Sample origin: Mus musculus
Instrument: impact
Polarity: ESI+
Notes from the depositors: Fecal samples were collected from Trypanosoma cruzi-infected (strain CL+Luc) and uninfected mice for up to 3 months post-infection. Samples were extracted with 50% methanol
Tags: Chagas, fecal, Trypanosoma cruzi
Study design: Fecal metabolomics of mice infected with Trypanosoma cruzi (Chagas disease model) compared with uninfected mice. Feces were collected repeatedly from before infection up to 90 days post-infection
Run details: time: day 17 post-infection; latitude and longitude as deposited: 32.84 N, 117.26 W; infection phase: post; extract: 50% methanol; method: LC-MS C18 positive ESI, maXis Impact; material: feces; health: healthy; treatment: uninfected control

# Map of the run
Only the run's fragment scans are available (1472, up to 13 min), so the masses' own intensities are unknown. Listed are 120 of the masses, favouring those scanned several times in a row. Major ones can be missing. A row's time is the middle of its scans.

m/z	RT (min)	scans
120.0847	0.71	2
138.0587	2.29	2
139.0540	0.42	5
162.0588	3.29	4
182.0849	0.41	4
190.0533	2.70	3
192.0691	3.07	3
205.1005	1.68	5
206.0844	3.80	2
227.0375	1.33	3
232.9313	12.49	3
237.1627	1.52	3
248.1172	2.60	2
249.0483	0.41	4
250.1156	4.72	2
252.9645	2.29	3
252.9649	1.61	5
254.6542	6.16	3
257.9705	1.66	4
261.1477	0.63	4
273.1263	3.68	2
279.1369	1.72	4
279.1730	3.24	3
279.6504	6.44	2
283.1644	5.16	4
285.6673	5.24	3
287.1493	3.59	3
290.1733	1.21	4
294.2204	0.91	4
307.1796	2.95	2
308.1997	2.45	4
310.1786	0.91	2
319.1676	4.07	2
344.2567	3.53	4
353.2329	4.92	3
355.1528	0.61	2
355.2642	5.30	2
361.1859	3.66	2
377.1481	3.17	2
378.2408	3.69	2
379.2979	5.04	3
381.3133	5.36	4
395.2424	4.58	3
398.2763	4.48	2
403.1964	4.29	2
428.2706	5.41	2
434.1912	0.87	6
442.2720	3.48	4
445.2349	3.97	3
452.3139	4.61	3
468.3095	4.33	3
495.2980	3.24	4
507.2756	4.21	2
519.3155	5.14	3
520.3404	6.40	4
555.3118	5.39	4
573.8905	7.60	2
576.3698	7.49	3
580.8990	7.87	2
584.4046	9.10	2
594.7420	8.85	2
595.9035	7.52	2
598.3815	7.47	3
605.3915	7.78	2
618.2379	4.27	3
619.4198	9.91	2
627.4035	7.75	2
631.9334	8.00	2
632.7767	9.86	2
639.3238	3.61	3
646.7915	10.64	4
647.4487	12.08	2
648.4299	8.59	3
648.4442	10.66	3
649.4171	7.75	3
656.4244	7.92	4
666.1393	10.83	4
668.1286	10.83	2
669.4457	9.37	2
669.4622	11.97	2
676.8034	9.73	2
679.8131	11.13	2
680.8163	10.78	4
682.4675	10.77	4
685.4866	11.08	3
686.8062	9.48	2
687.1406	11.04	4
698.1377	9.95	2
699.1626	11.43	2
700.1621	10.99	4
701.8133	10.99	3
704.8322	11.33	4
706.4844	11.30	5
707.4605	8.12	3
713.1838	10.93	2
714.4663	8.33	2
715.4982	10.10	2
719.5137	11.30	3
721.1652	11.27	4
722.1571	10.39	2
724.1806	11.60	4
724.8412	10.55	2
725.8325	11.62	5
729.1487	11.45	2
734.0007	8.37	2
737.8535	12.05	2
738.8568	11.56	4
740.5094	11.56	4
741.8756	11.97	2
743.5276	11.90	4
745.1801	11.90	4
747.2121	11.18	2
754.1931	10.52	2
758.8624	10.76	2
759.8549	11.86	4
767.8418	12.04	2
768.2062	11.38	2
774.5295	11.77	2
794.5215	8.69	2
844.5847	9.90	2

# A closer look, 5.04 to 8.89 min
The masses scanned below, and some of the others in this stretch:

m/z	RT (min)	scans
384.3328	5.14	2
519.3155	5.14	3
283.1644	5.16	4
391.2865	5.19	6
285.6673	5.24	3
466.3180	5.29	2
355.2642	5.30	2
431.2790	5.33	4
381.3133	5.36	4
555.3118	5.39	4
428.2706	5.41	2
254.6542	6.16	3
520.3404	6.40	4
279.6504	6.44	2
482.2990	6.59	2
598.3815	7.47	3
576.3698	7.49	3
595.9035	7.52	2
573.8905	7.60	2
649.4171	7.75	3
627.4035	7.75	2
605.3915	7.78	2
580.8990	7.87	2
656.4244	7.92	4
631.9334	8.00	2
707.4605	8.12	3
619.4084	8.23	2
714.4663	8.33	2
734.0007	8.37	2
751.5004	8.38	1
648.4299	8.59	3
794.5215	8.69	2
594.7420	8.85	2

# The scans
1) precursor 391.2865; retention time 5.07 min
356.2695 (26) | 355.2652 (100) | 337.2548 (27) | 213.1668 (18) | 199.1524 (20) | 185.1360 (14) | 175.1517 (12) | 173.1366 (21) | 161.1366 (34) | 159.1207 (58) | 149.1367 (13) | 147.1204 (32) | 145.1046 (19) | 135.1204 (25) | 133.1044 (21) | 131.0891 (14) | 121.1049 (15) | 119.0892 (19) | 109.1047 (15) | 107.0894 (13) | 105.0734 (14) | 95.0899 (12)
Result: Composition C24H39O4+; not identified further. This scan alone may not settle the call. Much of the strong signal is not assigned to this ion.

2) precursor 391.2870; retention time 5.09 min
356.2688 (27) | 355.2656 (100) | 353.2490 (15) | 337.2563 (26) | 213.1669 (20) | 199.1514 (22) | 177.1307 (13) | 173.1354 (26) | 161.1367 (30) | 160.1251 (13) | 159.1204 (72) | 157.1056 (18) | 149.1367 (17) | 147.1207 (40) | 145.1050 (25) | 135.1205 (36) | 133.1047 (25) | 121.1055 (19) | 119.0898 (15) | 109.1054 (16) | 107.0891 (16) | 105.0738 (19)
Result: Composition C24H39O4+; not identified further. This scan alone may not settle the call. Much of the strong signal is not assigned to this ion.

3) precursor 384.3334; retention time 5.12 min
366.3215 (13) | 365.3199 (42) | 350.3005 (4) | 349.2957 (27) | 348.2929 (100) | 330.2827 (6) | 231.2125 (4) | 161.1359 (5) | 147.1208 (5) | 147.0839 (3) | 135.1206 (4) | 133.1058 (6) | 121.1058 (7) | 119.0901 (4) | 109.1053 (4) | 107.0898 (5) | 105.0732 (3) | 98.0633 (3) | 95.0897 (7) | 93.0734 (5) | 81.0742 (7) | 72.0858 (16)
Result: No confident match or formula.

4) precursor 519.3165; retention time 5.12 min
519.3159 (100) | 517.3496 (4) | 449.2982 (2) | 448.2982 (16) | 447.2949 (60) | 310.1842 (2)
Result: C24H48NaO10+; most likely C24H48O10 as [M+Na]+. No structure assigned. Another ion of the same compound would help confirm this.

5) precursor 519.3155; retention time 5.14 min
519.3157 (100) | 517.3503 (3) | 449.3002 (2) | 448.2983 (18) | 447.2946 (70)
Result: C24H48NaO10+; most likely C24H48O10 as [M+Na]+. No structure assigned. Class: Carboxylic acids and derivatives.
Chance of each structure for C24H48O10 [M+Na]+:
- CC(O)COC(C)COC(C)COC(C)COC(C)COC(C)COC(C)COCCC(=O)O: 0.22
- CC(O)COC(C)COC(C)COC(C)COC(C)COC(C)COC(C)COC(C)C(=O)O (in silico): 0.04
- CCCCCCCOCCOCCOCCOCCOCCOCCOCCOCCC(=O)O: 0.03
- CC(CO)OCC(C)OCC(C)OCC(C)OCC(C)OCC(C)OCC(C)OCCC(=O)O (in silico): 0.03
- other: 0.68

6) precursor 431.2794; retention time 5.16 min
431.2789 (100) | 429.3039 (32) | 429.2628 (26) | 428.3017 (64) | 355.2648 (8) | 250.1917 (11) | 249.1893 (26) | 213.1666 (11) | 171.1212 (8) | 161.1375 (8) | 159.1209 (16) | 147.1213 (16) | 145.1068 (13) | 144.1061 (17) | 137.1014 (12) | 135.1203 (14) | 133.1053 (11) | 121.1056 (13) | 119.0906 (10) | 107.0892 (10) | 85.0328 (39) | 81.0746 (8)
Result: Composition C24H40NaO5+; not identified further. This scan alone may not settle the call. Much of the strong signal is not assigned to this ion.

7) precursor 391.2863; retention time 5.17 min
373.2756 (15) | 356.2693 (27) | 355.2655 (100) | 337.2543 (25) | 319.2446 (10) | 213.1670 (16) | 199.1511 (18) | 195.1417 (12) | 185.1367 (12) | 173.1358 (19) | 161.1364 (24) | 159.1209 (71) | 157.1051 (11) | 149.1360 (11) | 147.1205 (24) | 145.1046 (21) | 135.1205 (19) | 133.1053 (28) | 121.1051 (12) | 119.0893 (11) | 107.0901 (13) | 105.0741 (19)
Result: Composition C24H39O4+; not identified further. This scan alone may not settle the call. Much of the strong signal is not assigned to this ion.

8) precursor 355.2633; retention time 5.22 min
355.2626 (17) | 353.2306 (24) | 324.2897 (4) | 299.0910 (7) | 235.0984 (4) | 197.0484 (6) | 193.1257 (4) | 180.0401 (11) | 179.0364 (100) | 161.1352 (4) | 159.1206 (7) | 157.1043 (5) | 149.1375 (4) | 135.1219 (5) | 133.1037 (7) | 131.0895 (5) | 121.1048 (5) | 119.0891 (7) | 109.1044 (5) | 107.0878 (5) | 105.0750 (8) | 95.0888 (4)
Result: C24H35O2+; most likely C24H38O4 as [M+H-2H2O]+. No structure assigned. Much of the strong signal is not assigned to this ion.

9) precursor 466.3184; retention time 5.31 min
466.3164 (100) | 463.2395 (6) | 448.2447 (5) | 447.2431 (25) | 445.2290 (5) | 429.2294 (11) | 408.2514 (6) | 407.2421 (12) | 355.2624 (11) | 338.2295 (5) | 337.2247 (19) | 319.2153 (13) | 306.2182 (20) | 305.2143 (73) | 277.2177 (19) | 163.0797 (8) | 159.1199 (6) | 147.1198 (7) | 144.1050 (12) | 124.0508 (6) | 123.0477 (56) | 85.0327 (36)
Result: C26H44NO6+; most likely C26H43NO6 as [M+H]+. No structure assigned.

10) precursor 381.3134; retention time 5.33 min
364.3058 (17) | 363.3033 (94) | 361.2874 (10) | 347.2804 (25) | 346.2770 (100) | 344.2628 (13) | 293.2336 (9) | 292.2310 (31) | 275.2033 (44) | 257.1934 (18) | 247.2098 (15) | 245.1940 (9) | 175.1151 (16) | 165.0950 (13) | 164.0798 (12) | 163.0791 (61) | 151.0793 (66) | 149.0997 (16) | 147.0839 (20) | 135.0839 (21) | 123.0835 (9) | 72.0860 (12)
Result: Tentative composition C22H41N2O3+. This scan alone may not settle the call. Much of the strong signal is not assigned to this ion.

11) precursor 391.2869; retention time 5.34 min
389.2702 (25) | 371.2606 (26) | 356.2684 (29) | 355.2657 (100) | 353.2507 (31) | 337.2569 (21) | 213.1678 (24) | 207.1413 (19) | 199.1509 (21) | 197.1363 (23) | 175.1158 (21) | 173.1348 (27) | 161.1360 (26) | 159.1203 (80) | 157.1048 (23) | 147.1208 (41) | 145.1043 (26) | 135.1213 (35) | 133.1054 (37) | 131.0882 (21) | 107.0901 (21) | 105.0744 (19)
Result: Composition C24H39O4+; not identified further. This scan alone may not settle the call. Much of the strong signal is not assigned to this ion.

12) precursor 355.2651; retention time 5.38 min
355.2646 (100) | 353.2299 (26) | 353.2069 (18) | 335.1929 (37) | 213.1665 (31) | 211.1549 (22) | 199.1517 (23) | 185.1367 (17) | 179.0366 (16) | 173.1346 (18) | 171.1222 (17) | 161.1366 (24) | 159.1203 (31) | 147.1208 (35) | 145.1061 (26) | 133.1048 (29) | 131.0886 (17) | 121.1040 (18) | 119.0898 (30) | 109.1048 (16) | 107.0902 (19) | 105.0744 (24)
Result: Composition C24H35O2+; not identified further. This scan alone may not settle the call. Much of the strong signal is not assigned to this ion.

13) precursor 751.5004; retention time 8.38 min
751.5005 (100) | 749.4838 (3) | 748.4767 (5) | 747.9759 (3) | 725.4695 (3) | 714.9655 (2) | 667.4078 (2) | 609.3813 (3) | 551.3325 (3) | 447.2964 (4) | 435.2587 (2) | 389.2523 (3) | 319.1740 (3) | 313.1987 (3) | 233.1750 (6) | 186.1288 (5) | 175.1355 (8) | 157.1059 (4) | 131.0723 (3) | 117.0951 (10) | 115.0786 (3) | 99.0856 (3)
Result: No confident match or formula.

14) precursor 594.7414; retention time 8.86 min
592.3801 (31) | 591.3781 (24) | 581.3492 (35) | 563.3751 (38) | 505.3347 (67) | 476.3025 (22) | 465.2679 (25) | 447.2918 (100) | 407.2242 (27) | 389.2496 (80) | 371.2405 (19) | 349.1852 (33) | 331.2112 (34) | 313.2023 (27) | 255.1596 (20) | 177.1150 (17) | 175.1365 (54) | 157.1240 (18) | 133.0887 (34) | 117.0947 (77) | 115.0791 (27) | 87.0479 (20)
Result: Unknown.

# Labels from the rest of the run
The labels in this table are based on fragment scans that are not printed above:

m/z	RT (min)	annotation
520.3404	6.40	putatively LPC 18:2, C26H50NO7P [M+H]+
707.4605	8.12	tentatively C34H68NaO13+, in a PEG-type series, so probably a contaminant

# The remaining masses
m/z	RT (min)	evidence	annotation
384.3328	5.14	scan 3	not assigned
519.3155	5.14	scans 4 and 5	probably C24H48O10 [M+Na]+
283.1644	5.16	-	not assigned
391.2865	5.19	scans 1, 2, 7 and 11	probably C24H39O4+ (the spectrum may be mixed)
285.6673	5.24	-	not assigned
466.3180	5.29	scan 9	probably C26H43NO6 [M+H]+
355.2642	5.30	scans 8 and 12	probably C24H38O4 [M+H-2H2O]+ (the spectrum may be mixed)
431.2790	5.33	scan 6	probably C24H40NaO5+ (the spectrum may be mixed)
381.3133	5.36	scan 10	tentatively C22H41N2O3+ (the spectrum may be mixed)
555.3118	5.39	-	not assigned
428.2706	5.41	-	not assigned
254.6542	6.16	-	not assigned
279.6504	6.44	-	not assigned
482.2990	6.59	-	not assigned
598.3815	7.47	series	likely an ethoxylated polymer, in a series 44.026 Da apart in neutral mass
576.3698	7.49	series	likely an ethoxylated polymer, in a series 44.026 Da apart in neutral mass
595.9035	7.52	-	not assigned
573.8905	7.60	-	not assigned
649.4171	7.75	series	likely an ethoxylated polymer, in a series 44.026 Da apart in neutral mass
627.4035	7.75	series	likely an ethoxylated polymer, in a series 44.026 Da apart in neutral mass
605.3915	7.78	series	likely an ethoxylated polymer, in a series 44.026 Da apart in neutral mass
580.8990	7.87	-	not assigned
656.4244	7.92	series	likely an ethoxylated polymer, in a series 44.026 Da apart in neutral mass
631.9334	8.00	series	likely an ethoxylated polymer, in a series 44.026 Da apart in neutral mass
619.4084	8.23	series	likely an ethoxylated polymer, in a series 44.026 Da apart in neutral mass
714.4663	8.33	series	likely an ethoxylated polymer, in a series 44.026 Da apart in neutral mass
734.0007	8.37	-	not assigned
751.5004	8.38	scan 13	not assigned
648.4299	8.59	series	likely an ethoxylated polymer, in a series 44.026 Da apart in neutral mass
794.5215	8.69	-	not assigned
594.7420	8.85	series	likely an ethoxylated polymer, in a series 44.026 Da apart in neutral mass